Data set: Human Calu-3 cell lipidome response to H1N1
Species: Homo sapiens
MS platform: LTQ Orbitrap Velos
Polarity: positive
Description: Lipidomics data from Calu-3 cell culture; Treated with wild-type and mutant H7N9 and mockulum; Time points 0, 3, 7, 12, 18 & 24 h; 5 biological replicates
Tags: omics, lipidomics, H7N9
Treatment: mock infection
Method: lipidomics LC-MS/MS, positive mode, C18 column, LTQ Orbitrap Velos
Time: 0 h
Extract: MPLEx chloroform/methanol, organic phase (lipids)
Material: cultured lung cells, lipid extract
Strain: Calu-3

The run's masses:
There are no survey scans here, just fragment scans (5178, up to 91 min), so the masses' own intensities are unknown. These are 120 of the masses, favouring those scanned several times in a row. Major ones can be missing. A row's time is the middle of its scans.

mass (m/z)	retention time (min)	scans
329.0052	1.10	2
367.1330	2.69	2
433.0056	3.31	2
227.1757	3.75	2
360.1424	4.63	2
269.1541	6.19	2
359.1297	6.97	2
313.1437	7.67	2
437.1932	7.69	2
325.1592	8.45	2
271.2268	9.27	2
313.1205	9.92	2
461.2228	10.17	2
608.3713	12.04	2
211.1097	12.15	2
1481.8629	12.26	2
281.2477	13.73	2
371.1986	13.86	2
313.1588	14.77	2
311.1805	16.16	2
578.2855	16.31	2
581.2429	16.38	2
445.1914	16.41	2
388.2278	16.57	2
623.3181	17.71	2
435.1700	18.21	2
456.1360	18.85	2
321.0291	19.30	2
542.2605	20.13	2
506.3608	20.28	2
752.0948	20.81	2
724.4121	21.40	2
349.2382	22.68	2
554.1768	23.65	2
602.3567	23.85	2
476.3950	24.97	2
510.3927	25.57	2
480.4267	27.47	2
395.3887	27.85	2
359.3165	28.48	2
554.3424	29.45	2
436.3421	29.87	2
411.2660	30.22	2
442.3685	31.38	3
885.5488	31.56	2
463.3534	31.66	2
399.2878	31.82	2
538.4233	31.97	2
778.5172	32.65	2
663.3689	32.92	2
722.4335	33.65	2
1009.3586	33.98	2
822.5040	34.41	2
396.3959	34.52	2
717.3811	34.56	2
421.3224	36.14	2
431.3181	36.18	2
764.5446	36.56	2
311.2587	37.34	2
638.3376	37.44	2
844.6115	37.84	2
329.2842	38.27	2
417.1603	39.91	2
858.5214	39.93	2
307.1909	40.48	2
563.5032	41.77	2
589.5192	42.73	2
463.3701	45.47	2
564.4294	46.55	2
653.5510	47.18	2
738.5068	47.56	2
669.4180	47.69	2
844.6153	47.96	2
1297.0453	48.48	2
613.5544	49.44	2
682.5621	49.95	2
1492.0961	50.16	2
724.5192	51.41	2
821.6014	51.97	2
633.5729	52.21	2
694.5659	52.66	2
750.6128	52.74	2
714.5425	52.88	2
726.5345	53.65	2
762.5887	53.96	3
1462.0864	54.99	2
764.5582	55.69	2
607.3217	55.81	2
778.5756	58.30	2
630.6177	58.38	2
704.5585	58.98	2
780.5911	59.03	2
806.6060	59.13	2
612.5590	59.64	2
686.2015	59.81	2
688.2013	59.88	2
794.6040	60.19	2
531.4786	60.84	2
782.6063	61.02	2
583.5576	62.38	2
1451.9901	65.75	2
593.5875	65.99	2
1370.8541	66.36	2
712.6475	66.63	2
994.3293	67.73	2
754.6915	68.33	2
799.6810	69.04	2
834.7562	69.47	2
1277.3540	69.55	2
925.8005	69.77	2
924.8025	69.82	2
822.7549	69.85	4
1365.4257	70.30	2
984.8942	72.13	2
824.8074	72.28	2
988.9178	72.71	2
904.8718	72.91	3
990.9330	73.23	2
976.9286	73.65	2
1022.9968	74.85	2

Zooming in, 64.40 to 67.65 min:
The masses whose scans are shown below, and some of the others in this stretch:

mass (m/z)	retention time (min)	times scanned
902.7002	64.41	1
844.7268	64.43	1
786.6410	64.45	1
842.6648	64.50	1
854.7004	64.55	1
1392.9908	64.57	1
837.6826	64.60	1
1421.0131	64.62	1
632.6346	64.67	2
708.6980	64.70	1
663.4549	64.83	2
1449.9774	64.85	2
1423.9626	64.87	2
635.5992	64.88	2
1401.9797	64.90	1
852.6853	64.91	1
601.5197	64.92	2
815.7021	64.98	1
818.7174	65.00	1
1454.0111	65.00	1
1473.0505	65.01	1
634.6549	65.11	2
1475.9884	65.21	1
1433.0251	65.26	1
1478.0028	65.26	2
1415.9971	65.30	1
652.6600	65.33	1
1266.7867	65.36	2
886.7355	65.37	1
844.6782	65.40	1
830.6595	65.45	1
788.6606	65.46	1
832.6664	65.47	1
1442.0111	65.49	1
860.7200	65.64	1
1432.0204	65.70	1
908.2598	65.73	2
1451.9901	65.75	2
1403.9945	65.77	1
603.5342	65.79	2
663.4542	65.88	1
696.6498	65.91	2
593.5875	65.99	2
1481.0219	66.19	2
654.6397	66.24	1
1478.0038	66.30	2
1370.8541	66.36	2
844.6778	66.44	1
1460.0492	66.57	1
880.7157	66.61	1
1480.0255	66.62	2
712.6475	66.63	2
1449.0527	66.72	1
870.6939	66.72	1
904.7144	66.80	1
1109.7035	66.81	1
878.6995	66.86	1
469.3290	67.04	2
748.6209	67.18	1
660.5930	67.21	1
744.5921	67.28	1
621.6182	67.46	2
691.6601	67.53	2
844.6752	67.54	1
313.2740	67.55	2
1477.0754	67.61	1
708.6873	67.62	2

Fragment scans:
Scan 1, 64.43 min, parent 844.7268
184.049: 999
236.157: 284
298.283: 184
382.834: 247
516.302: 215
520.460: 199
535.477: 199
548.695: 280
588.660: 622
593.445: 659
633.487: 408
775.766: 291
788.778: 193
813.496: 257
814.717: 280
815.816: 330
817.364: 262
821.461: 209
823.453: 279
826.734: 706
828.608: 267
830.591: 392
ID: Precursor loses CH2O to 814.717. Best ion formula, uncertain: C48H99N3O6P+. This scan alone may not settle the call.

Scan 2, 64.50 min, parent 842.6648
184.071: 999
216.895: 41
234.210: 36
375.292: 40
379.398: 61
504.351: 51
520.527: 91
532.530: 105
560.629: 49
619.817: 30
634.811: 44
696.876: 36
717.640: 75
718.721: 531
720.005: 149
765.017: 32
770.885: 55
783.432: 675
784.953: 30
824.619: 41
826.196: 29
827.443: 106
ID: Best ion formula, uncertain: C48H93NO8P+.

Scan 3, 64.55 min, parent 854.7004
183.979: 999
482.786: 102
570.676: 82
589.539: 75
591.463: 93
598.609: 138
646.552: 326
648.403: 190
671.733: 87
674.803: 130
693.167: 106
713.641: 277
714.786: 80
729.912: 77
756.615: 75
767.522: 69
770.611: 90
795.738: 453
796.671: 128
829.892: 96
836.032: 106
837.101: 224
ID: Best ion formula, uncertain: C50H97NO7P+. This scan alone may not settle the call.

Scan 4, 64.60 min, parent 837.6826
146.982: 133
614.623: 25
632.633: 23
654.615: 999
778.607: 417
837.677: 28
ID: Precursor loses C3H9N to 778.607. Assigned product ions: 778.607 C44H86NNaO6P+, 654.615 C42H81NNaO2+. Probably SM 42:1;O2, C47H95N2O6P, as [M+Na]+. Confidence 0.83.

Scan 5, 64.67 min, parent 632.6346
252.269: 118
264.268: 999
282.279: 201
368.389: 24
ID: Assigned ions: 282.279 C18H36NO+, 264.268 C18H34N+, 252.269 C17H34N+. Level 3: Cer 18:1;O2/24:0 | C42H83NO3 | [M+H-H2O]+.

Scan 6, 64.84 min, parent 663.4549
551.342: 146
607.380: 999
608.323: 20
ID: Composition C42H64O4P+; not identified further. This scan alone may not settle the call. Some main peaks are unassigned, so the spectrum may be mixed.

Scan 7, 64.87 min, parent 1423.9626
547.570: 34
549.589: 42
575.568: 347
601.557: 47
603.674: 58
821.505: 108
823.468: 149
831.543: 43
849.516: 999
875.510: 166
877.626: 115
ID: Best ion formula, uncertain: C77H142NaO17P2+. This scan alone may not settle the call. Some main peaks are unassigned, so the spectrum may be mixed.

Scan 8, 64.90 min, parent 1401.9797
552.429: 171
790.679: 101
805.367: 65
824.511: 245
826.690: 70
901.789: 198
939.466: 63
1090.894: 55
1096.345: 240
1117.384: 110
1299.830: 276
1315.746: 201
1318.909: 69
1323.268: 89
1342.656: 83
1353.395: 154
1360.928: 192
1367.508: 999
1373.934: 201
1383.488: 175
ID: Best ion formula, uncertain: C77H143O17P2+. Another ion of the same compound would help confirm this. Some main peaks are unassigned, so the spectrum may be mixed.

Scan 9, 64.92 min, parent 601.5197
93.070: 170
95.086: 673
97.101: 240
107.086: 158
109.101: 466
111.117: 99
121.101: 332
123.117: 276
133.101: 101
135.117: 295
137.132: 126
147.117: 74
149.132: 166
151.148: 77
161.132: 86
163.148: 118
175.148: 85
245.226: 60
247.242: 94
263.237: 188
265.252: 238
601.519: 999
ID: Assigned product ions: 135.117 C10H15+, 123.117 C9H15+, 121.101 C9H13+, 109.101 C8H13+, 97.101 C7H13+, 95.086 C7H11+. Likely formula C39H70O5 ([M+H-H2O]+, ion C39H69O4+). Confidence 0.84.

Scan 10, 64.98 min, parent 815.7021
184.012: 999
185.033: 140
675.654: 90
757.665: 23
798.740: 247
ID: Tentatively the lipid SM 42:1;O2 (C47H95N2O6P, [M+H]+). This scan alone may not settle the call. Confidence 0.52.

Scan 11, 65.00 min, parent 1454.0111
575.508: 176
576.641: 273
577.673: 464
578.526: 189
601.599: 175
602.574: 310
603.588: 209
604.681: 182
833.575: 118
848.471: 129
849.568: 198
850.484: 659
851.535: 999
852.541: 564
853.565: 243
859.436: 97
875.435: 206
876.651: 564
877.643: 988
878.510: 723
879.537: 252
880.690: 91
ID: Best ion formula, uncertain: C81H147O17P2+. Another ion of the same compound would help confirm this. Some main peaks are unassigned, so the spectrum may be mixed.

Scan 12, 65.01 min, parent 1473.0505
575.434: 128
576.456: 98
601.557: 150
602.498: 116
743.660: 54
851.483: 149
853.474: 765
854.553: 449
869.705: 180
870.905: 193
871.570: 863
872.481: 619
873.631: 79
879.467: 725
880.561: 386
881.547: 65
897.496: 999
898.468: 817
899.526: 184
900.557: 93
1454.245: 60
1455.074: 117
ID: Best ion formula, uncertain: C81H152NO17P2+. Another ion of the same compound would help confirm this. Some main peaks are unassigned, so the spectrum may be mixed.

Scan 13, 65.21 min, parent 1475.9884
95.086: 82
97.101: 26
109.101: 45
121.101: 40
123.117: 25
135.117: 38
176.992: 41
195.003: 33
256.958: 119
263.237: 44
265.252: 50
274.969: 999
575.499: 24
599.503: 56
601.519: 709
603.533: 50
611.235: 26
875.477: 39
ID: Assigned product ions: 274.969 C3H10NaO9P2+, 256.958 C3H8NaO8P2+. Best ion formula, uncertain: C81H146NaO17P2+. Confidence 0.71. Likely class: Glycerophospholipids.

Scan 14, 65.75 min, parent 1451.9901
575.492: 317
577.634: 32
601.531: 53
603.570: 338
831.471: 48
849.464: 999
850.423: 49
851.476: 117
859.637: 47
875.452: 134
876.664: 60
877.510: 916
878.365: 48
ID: Best ion formula, uncertain: C79H146NaO17P2+. This scan alone may not settle the call. Some main peaks are unassigned, so the spectrum may be mixed.

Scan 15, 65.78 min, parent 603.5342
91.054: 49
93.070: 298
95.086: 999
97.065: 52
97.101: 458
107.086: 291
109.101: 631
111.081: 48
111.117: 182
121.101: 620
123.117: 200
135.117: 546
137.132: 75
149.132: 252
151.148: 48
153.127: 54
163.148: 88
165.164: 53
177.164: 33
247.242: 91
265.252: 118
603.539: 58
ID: Assigned ions: 135.117 C10H15+, 121.101 C9H13+, 109.101 C8H13+, 97.101 C7H13+, 95.086 C7H11+, 93.070 C7H9+. Composition C39H71O4+; not identified further. Confidence 1.00. Likely class: Glycerolipids.

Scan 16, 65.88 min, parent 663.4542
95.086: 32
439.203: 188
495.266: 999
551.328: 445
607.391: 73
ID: Assigned ions: 551.328 C34H48O4P+, 495.266 C30H40O4P+. Tris(2,4-di-tert-butylphenyl)phosphate, C42H63O4P, [M+H]+, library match (level 2). SMILES CC(C)(C)c1ccc(OP(=O)(Oc2ccc(C(C)(C)C)cc2C(C)(C)C)Oc2ccc(C(C)(C)C)cc2C(C)(C)C)c(C(C)(C)C)c1

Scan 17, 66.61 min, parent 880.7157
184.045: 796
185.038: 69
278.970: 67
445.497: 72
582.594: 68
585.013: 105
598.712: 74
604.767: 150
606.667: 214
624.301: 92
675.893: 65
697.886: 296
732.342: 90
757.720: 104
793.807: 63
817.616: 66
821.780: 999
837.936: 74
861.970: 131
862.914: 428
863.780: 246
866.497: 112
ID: Best ion formula, uncertain: C52H99NO7P+.

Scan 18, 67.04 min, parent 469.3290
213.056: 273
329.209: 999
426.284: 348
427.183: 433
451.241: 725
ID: Best ion formula, uncertain: C28H46NaO4+.

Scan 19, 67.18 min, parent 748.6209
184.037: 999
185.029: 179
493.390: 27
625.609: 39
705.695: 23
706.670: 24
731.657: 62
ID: Best ion formula, uncertain: C42H87NO7P+. Confidence 0.53.

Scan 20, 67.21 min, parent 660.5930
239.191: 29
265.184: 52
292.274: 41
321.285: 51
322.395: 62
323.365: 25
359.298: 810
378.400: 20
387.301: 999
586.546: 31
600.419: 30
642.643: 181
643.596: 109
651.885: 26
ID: Best ion formula, uncertain: C42H78NO4+.

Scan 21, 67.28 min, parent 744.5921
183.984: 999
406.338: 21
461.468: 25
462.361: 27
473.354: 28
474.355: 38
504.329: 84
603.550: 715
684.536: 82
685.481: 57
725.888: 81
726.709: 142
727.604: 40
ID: Best ion formula, uncertain: C42H83NO7P+. This scan alone may not settle the call.

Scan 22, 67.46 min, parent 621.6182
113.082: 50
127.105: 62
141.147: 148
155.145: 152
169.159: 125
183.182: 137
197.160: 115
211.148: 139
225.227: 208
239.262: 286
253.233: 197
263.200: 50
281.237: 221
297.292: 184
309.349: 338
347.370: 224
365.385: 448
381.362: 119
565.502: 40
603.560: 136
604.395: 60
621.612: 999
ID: Small ions: 169.159 C11H21O+, 113.082 C4H9N4+.

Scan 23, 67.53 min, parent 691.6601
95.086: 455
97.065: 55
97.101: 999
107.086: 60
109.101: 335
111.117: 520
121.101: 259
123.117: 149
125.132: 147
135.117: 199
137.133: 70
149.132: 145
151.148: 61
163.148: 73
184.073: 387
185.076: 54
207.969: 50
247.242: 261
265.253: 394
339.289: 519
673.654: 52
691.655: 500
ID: Formula candidates: C45H87O4+ 0.85. The first would be C45H86O4 as [M+H]+. Assuming C45H87O4+: peaks explained: 339.289 C21H39O3+, 111.117 C8H15+, 97.101 C7H13+, 95.086 C7H11+.

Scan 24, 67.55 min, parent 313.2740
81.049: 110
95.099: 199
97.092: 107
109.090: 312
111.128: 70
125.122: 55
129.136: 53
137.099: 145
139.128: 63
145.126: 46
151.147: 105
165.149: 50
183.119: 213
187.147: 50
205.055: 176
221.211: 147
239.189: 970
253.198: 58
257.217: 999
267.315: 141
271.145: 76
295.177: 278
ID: Composition C19H37O3+; not identified further. This scan alone may not settle the call. Some main peaks are unassigned, so the spectrum may be mixed.

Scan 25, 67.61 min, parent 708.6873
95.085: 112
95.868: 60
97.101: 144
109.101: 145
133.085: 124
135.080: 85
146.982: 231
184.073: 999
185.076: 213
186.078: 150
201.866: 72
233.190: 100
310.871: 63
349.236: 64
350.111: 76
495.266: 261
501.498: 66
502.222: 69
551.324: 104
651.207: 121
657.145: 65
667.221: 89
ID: Small ions: 135.080 C9H11O+, 109.101 C8H13+, 97.101 C7H13+, 95.085 C7H11+.

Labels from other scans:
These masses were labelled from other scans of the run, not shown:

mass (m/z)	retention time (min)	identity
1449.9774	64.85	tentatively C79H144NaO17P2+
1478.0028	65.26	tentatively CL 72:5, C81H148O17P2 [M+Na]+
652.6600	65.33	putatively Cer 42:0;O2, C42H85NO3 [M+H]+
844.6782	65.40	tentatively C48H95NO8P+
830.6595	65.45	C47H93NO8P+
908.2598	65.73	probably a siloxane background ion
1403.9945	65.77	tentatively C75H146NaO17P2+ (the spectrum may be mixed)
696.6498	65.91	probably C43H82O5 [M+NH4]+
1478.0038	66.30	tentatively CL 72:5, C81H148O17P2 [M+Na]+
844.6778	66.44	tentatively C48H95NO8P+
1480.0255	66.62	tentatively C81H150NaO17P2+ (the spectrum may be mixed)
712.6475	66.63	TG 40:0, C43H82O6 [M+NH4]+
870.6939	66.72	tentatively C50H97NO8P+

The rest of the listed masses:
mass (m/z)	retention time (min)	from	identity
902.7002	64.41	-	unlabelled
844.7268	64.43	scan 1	tentatively C48H99N3O6P+
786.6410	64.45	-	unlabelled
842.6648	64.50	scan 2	tentatively C48H93NO8P+
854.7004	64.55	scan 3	tentatively C50H97NO7P+
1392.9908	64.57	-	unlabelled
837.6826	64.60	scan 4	likely SM 42:1;O2, C47H95N2O6P [M+Na]+
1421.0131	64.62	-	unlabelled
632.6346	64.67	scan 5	Cer 18:1;O2/24:0, C42H83NO3 [M+H-H2O]+
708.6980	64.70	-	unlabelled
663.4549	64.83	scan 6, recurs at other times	probably C42H64O4P+ (the spectrum may be mixed) (perhaps background, or a peak's tail)
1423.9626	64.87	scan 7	tentatively C77H142NaO17P2+ (the spectrum may be mixed)
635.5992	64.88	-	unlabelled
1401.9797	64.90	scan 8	tentatively C77H143O17P2+ (the spectrum may be mixed)
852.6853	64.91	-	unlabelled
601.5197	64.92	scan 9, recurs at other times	probably C39H70O5 [M+H-H2O]+ (perhaps background, or a peak's tail)
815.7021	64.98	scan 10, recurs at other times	tentatively SM 42:1;O2, C47H95N2O6P [M+H]+ (perhaps background, or a peak's tail)
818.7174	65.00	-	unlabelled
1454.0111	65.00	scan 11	tentatively C81H147O17P2+ (the spectrum may be mixed)
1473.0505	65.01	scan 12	tentatively C81H152NO17P2+ (the spectrum may be mixed)
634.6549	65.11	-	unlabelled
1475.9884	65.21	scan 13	tentatively C81H146NaO17P2+
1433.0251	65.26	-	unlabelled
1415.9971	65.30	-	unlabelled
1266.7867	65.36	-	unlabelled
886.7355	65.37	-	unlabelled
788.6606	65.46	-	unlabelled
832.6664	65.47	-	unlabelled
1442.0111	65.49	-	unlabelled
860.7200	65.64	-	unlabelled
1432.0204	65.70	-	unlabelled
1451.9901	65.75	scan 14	tentatively C79H146NaO17P2+ (the spectrum may be mixed)
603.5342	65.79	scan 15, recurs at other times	C39H71O4+ (perhaps background, or a peak's tail)
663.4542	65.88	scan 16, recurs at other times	putatively Tris(2,4-di-tert-butylphenyl)phosphate, C42H63O4P [M+H]+, usually a lab contaminant (perhaps background, or a peak's tail)
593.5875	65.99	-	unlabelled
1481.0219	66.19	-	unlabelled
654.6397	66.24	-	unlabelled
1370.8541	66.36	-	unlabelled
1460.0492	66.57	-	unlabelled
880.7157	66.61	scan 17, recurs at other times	tentatively C52H99NO7P+ (perhaps background, or a peak's tail)
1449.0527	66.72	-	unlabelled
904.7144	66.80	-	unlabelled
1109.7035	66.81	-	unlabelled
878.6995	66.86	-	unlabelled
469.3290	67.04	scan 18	tentatively C28H46NaO4+
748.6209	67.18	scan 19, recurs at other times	tentatively C42H87NO7P+ (perhaps background, or a peak's tail)
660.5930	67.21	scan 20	tentatively C42H78NO4+
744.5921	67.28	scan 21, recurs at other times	tentatively C42H83NO7P+ (perhaps background, or a peak's tail)
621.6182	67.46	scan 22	unlabelled
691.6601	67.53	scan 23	unlabelled
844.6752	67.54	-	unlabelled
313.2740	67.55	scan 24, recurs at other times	probably C19H37O3+ (the spectrum may be mixed) (perhaps background, or a peak's tail)
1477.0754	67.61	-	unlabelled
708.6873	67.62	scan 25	unlabelled